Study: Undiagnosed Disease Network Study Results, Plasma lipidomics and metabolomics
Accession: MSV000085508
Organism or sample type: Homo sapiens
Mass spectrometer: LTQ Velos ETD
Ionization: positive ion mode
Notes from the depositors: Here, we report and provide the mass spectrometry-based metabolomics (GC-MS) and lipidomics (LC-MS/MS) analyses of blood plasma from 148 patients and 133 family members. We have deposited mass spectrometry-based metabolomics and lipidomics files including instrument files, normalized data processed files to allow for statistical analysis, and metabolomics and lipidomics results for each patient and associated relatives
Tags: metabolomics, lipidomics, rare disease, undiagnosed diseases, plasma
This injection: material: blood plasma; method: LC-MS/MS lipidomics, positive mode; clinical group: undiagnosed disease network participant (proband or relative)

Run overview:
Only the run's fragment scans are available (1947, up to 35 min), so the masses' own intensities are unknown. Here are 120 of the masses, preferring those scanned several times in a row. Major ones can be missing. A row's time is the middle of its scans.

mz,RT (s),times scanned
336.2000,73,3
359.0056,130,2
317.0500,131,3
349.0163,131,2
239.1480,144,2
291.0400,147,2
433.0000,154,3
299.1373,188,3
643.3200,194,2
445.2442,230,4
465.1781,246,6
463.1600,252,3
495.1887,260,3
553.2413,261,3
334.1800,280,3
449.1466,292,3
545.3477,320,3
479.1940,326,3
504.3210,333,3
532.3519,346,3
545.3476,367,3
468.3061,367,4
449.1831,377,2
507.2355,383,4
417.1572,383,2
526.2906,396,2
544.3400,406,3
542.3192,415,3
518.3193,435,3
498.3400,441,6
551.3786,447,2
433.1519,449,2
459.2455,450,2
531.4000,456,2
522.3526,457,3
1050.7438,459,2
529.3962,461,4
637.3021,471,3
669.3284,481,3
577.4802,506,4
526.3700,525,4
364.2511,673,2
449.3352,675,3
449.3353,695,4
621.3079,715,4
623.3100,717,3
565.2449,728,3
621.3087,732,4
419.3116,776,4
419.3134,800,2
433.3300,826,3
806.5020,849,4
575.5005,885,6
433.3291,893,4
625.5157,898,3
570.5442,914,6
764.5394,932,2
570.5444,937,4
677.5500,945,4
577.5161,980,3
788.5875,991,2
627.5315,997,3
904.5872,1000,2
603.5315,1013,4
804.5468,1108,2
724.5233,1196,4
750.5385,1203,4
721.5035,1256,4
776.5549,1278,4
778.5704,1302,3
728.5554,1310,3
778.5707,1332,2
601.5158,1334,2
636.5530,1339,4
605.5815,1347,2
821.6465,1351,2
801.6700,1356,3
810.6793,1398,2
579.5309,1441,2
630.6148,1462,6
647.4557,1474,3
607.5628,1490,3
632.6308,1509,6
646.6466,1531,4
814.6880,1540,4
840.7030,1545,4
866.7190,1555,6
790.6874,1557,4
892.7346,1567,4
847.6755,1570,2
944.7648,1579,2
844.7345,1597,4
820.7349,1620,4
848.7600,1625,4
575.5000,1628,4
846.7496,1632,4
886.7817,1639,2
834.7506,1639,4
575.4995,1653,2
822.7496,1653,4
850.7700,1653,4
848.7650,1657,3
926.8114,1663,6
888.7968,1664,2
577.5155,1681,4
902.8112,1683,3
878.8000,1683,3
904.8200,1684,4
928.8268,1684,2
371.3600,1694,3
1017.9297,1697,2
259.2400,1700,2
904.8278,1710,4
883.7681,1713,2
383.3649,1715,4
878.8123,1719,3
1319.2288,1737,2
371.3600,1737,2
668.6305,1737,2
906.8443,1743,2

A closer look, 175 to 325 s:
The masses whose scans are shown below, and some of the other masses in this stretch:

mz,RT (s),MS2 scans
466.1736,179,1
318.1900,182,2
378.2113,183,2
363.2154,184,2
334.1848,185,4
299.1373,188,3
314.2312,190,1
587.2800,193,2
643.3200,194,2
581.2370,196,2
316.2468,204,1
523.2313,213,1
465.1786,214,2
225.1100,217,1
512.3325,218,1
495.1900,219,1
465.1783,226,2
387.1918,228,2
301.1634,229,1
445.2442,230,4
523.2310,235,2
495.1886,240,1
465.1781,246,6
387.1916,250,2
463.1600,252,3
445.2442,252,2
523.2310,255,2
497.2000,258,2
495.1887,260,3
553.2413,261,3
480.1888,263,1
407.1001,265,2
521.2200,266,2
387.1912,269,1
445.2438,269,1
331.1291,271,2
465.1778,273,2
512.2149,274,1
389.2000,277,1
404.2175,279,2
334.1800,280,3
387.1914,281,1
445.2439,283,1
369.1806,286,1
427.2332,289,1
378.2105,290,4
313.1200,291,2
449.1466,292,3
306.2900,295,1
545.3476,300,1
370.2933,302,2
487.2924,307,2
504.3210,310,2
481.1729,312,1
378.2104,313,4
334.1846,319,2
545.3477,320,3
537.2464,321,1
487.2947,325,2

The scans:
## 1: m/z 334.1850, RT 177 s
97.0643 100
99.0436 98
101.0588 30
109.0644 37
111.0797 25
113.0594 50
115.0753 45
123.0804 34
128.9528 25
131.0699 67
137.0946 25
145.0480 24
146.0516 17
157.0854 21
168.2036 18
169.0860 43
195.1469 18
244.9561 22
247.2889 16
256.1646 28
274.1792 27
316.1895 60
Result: Ion C15H28NO7+, likely [M+NH4]+ of C15H24O7; structure open. A better scan would help confirm this.
Peak assignments: 97.0643 C6H9O+ | 99.0436 C5H7O2+ | 101.0588 C5H9O2+ | 109.0644 C7H9O+ | 111.0797 C7H11O+ | 113.0594 C6H9O2+ | 115.0753 C6H11O2+ | 123.0804 C8H11O+ | 131.0699 C6H11O3+ | 157.0854 C8H13O3+ | 169.0860 C9H13O3+

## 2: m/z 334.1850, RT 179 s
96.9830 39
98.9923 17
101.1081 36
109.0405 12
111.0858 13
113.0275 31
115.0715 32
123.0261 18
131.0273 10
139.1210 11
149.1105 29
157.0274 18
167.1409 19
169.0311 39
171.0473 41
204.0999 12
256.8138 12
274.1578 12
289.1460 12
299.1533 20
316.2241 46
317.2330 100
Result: Best ion formula, uncertain: C15H28NO7+. A better scan would help confirm this. Some main peaks are unassigned, so the spectrum may be mixed.

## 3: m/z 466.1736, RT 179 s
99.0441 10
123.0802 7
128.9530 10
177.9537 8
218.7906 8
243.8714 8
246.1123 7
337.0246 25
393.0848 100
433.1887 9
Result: By mass alone: 123.0802 C8H11O+, 99.0441 C5H7O2+. Formula candidates: C28H24N3O4+ 0.39.

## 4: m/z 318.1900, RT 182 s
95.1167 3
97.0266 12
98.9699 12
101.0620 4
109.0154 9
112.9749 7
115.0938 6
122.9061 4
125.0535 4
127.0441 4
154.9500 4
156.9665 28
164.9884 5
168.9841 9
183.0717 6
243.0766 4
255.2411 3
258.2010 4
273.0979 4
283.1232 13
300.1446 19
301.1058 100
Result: The ion is C15H28NO6+. A better scan would help confirm this. Some main peaks are unassigned, so the spectrum may be mixed.

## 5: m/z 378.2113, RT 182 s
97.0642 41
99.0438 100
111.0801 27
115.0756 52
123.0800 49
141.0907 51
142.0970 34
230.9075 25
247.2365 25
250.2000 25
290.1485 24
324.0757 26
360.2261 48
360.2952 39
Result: By mass alone: 142.0970 C6H12N3O+, 141.0907 C8H13O2+, 123.0800 C8H11O+, 115.0756 C6H11O2+, 111.0801 C7H11O+, 99.0438 C5H7O2+, 97.0642 C6H9O+. Formula candidates: C18H28N5O4+ 0.26; C17H32NO8+ 0.11.

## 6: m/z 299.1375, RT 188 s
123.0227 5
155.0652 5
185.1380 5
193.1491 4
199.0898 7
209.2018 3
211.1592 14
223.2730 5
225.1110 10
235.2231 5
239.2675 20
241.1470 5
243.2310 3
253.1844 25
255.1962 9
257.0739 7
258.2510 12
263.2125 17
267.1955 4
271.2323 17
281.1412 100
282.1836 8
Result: Best ion formula, uncertain: C17H19N2O3+. A better scan would help confirm this. Some main peaks are unassigned, so the spectrum may be mixed.

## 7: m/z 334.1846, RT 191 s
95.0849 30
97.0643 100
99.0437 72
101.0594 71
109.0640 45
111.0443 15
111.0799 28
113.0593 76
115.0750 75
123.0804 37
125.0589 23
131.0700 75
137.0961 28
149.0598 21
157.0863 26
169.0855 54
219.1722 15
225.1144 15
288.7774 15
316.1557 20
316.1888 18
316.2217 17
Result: Ion C15H28NO7+, likely [M+NH4]+ of C15H24O7; structure open. A better scan would help confirm this.
Peak assignments: 95.0849 C7H11+ | 97.0643 C6H9O+ | 99.0437 C5H7O2+ | 101.0594 C5H9O2+ | 109.0640 C7H9O+ | 111.0443 C6H7O2+ | 111.0799 C7H11O+ | 113.0593 C6H9O2+ | 115.0750 C6H11O2+ | 123.0804 C8H11O+ | 125.0589 C7H9O2+ | 131.0700 C6H11O3+ | 137.0961 C9H13O+ | 149.0598 C9H9O2+ | 157.0863 C8H13O3+ | 169.0855 C9H13O3+

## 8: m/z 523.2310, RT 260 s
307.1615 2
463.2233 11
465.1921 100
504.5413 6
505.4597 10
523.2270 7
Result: Formula candidates: C31H31N4O4+ 0.22.

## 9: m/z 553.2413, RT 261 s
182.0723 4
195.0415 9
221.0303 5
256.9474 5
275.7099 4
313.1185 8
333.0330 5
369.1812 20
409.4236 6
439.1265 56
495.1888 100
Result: Formula candidates: C32H33N4O5+ 0.10.

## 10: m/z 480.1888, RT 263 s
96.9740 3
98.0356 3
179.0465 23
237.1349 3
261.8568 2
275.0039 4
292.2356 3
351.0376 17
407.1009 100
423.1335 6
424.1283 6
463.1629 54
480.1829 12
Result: Losses from the precursor: NH3 to 463.1629.

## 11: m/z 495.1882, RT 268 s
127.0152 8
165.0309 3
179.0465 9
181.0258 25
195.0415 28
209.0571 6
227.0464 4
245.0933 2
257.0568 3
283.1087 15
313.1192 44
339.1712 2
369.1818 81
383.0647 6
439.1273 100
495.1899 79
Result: Losses from the precursor: C4H8 to 439.1273. Formula candidates: C21H37O9P2+ 0.84. The first would be C21H36O9P2 as [M+H]+. Under C21H37O9P2+: assigned ions: 439.1273 C17H29O9P2+, 383.0647 C13H21O9P2+, 369.1818 C19H30O5P+, 313.1192 C15H22O5P+, 283.1087 C14H20O4P+, 227.0464 C10H12O4P+, 209.0571 C7H14O5P+, 195.0415 C6H12O5P+, 181.0258 C5H10O5P+, 179.0465 C6H12O4P+, 127.0152 C2H8O4P+.

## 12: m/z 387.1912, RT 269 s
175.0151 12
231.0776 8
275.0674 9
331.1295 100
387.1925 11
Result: Best ion formula, uncertain: C21H32KO4+. Another ion of the same compound would help confirm this.
Peak assignments: 175.0151 C8H8KO2+ | 231.0776 C12H16KO2+ | 275.0674 C13H16KO4+ | 331.1295 C17H24KO4+ (loss of C4H8) | 387.1925 precursor

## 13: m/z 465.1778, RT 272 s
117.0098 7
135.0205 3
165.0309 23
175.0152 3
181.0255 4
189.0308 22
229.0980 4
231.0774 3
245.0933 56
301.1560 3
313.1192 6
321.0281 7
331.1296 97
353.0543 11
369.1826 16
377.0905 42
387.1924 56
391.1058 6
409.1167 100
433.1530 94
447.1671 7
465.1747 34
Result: Losses from the precursor: CH4O to 433.1530, C4H8 to 409.1167. Formula candidates: C20H35O8P2+ 0.80. The first would be C20H34O8P2 as [M+H]+. Under C20H35O8P2+: peaks explained: 447.1671 C20H33O7P2+, 433.1530 C19H31O7P2+, 409.1167 C16H27O8P2+, 391.1058 C16H25O7P2+, 377.0905 C15H23O7P2+, 369.1826 C19H30O5P+, 353.0543 C12H19O8P2+, 321.0281 C11H15O7P2+, 313.1192 C15H22O5P+, 245.0933 C11H18O4P+, 229.0980 C11H18O3P+, 189.0308 C7H10O4P+, 165.0309 C5H10O4P+.

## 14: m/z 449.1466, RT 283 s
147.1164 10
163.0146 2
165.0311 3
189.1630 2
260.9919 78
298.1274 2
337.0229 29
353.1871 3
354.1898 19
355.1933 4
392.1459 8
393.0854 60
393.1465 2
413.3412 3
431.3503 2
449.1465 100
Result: Losses from the precursor: C4H8 to 393.0854. By mass alone: 147.1164 C11H15+.

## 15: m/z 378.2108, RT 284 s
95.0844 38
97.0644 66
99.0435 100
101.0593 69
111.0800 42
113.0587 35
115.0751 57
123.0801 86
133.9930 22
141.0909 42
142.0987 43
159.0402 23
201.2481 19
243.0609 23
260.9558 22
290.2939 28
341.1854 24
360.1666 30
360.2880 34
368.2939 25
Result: Best ion formula, uncertain: C17H32NO8+. The call may need more than this one scan.
Peak assignments: 95.0844 C7H11+ | 97.0644 C6H9O+ | 99.0435 C5H7O2+ | 101.0593 C5H9O2+ | 111.0800 C7H11O+ | 113.0587 C6H9O2+ | 115.0751 C6H11O2+ | 123.0801 C8H11O+ | 141.0909 C8H13O2+

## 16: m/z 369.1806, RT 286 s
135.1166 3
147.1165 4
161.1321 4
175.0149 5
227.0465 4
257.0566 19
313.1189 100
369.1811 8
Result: Best ion formula, uncertain: C21H25N2O4+. A better scan would help confirm this.

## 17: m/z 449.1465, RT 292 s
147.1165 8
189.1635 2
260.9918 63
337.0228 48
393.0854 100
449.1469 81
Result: Losses from the precursor: C4H8 to 393.0854. Formula candidates: C20H25N4O6S+ 0.50; C19H31O8P2+ 0.32; C24H27NaO5P+ 0.11. The first would be C20H24N4O6S as [M+H]+. Under C20H25N4O6S+: peaks explained: 393.0854 C16H17N4O6S+, 337.0228 C12H9N4O6S+, 260.9918 C6H5N4O6S+, 147.1165 C11H15+.

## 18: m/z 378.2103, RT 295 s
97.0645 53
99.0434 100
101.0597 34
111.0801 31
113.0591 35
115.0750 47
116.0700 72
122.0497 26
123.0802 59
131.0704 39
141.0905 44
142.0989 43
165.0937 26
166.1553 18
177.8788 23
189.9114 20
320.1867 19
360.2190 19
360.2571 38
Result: Best ion formula, uncertain: C17H32NO8+. The call may need more than this one scan.
Peak assignments: 97.0645 C6H9O+ | 99.0434 C5H7O2+ | 101.0597 C5H9O2+ | 111.0801 C7H11O+ | 113.0591 C6H9O2+ | 115.0750 C6H11O2+ | 123.0802 C8H11O+ | 131.0704 C6H11O3+ | 141.0905 C8H13O2+

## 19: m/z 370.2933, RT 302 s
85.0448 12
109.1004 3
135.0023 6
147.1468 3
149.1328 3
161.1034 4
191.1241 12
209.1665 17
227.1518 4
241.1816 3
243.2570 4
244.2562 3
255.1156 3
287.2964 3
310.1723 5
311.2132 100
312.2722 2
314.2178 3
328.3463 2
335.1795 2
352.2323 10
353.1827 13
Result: Best ion formula, uncertain: C21H40NO4+. Some main peaks are unassigned, so the spectrum may be mixed.

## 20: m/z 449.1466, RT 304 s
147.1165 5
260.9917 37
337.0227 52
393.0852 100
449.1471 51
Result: Losses from the precursor: C4H8 to 393.0852. By mass alone: 147.1165 C11H15+. Formula candidates: C19H31O8P2+ 0.48; C24H27NaO5P+ 0.12.

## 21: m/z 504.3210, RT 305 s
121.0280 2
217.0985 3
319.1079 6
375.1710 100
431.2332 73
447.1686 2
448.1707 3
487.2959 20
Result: Best ion formula, uncertain: C29H47NO4P+.
Peak assignments: 319.1079 C17H20O4P+ | 375.1710 C21H28O4P+ | 431.2332 C25H36O4P+ (loss of C4H11N) | 487.2959 C29H44O4P+ (loss of NH3)
Structure candidates for C29H43O4P [M+NH4]+, most likely first: CC(C)(C)c1cc2c(c(C(C)(C)C)c1)OP(=O)(O)Oc1c(cc(C(C)(C)C)cc1C(C)(C)C)C2 (0.47) | not listed (0.53)

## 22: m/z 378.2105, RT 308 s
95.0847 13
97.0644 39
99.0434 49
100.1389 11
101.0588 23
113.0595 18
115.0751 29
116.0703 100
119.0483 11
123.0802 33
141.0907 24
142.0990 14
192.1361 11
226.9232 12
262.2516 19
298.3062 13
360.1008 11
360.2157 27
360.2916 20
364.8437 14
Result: Formula candidates: C17H32NO8+ 0.51. Under C17H32NO8+: assigned product ions: 141.0907 C8H13O2+, 123.0802 C8H11O+, 119.0483 C8H7O+, 115.0751 C6H11O2+, 113.0595 C6H9O2+, 101.0588 C5H9O2+, 99.0434 C5H7O2+, 97.0644 C6H9O+, 95.0847 C7H11+.

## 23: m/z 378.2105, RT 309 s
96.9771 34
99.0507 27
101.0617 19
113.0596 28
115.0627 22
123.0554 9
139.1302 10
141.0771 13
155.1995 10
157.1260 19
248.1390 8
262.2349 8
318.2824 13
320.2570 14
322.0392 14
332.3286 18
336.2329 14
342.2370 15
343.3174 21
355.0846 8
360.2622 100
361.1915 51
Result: By mass alone: 123.0554 C6H7N2O+, 113.0596 C6H9O2+.

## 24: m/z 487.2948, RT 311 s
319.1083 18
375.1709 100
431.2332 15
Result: [M+H]+ of C29H43O4P; best candidate, uncertain: CC(C)(C)c1cc2c(c(C(C)(C)C)c1)OP(=O)(O)Oc1c(cc(C(C)(C)C)cc1C(C)(C)C)C2. Class: Organic phosphoric acids and derivatives.
Peak assignments: 319.1083 C17H20O4P+ | 375.1709 C21H28O4P+ | 431.2332 C25H36O4P+ (loss of C4H8)
Structure candidates for C29H43O4P [M+H]+, most likely first: CC(C)(C)c1cc2c(c(C(C)(C)C)c1)OP(=O)(O)Oc1c(cc(C(C)(C)C)cc1C(C)(C)C)C2 (0.54) | CC(C)(C)c1ccc2c(C(C)(C)C)c1Cc1c(C(C)(C)C)ccc(c1C(C)(C)C)OP(=O)(O)O2 (0.04) | COP1(=O)Oc2c(cc(C(C)(C)C)cc2C(C)(C)C)-c2cc(C(C)(C)C)cc(C(C)(C)C)c2O1 (0.04) | CC(C)(C)c1cc2c(c(C(C)(C)C)c1)Cc1c(cc(C(C)(C)C)cc1C(C)(C)C)OP(=O)(O)O2 (0.04) | not listed (0.34)

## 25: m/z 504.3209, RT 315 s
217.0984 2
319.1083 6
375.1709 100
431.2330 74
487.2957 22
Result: Appears at about the same time as scan 24, and together they fit one molecule, C29H43O4P, as [M+H]+ there and [M+NH4]+ here. So this ion is probably C29H47NO4P+.
Peak assignments: 319.1083 C17H20O4P+ | 375.1709 C21H28O4P+ | 431.2330 C25H36O4P+ (loss of C4H11N) | 487.2957 C29H44O4P+ (loss of NH3)
Structure candidates for C29H43O4P [M+NH4]+, most likely first: CC(C)(C)c1cc2c(c(C(C)(C)C)c1)OP(=O)(O)Oc1c(cc(C(C)(C)C)cc1C(C)(C)C)C2 (0.47) | not listed (0.53)

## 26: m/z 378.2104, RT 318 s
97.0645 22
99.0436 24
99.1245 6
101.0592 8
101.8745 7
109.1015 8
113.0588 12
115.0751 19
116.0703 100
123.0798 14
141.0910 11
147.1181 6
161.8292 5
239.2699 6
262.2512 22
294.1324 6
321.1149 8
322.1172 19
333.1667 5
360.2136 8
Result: Formula candidates: C17H32NO8+ 0.59. Under C17H32NO8+: assigned ions: 294.1324 C15H20NO5+, 141.0910 C8H13O2+, 123.0798 C8H11O+, 115.0751 C6H11O2+, 113.0588 C6H9O2+, 109.1015 C8H13+, 101.0592 C5H9O2+, 99.0436 C5H7O2+, 97.0645 C6H9O+.

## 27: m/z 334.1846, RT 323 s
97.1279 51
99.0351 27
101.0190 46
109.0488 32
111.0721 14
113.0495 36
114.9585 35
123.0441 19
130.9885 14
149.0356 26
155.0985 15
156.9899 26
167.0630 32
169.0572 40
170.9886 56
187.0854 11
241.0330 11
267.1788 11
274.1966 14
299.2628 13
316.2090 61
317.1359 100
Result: The ion is C15H28NO7+. A better scan would help confirm this. Some main peaks are unassigned, so the spectrum may be mixed.

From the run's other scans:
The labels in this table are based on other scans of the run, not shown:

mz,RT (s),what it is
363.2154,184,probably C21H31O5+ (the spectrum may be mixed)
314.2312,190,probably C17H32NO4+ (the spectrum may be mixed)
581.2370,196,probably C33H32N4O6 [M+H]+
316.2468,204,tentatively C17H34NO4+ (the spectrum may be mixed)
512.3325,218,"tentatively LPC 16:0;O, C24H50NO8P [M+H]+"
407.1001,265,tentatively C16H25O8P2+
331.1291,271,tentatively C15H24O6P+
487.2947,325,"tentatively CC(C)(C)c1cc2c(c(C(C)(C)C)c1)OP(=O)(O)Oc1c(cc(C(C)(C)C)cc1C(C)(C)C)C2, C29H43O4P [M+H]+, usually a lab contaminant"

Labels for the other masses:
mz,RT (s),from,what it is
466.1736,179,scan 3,unlabelled
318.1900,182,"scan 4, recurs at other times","probably C15H28NO6+ (the spectrum may be mixed) (perhaps background, or a peak's tail)"
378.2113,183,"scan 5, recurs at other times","unlabelled (perhaps background, or a peak's tail)"
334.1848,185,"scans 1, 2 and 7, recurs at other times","probably C15H24O7 [M+NH4]+ (perhaps background, or a peak's tail)"
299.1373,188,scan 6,tentatively C17H19N2O3+ (the spectrum may be mixed)
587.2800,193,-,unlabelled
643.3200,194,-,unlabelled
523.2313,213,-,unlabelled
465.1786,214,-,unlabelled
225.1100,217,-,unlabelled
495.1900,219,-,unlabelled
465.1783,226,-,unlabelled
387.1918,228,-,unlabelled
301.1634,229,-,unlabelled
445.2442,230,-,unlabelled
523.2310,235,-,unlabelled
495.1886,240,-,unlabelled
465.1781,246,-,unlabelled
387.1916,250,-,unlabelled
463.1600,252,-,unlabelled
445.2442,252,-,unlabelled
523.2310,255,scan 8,unlabelled
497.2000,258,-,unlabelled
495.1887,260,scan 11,unlabelled
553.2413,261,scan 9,unlabelled
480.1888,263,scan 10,unlabelled
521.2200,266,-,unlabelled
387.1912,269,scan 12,tentatively C21H32KO4+
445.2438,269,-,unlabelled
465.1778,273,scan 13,unlabelled
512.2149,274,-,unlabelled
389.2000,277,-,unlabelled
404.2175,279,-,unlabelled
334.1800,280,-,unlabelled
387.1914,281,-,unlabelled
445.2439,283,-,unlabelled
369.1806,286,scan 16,tentatively C21H25N2O4+
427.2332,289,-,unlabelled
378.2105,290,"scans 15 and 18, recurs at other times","tentatively C17H32NO8+ (perhaps background, or a peak's tail)"
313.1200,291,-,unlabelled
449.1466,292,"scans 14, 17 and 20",unlabelled
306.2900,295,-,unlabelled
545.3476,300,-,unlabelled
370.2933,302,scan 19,tentatively C21H40NO4+ (the spectrum may be mixed)
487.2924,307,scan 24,"tentatively CC(C)(C)c1cc2c(c(C(C)(C)C)c1)OP(=O)(O)Oc1c(cc(C(C)(C)C)cc1C(C)(C)C)C2, C29H43O4P [M+H]+, usually a lab contaminant"
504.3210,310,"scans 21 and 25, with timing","probably [M+NH4]+ of the molecule that gives 487.2924 (C29H43O4P), usually a lab contaminant"
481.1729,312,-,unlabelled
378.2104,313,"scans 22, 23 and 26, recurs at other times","unlabelled (perhaps background, or a peak's tail)"
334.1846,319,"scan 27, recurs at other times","probably C15H28NO7+ (the spectrum may be mixed) (perhaps background, or a peak's tail)"
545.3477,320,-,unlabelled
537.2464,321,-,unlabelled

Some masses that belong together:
- At 307 s, 2 masses probably come from one molecule, tentatively CC(C)(C)c1cc2c(c(C(C)(C)C)c1)OP(=O)(O)Oc1c(cc(C(C)(C)C)cc1C(C)(C)C)C2 (C29H43O4P), usually a lab contaminant: 487.2924 [M+H]+ and 504.3210 [M+NH4]+.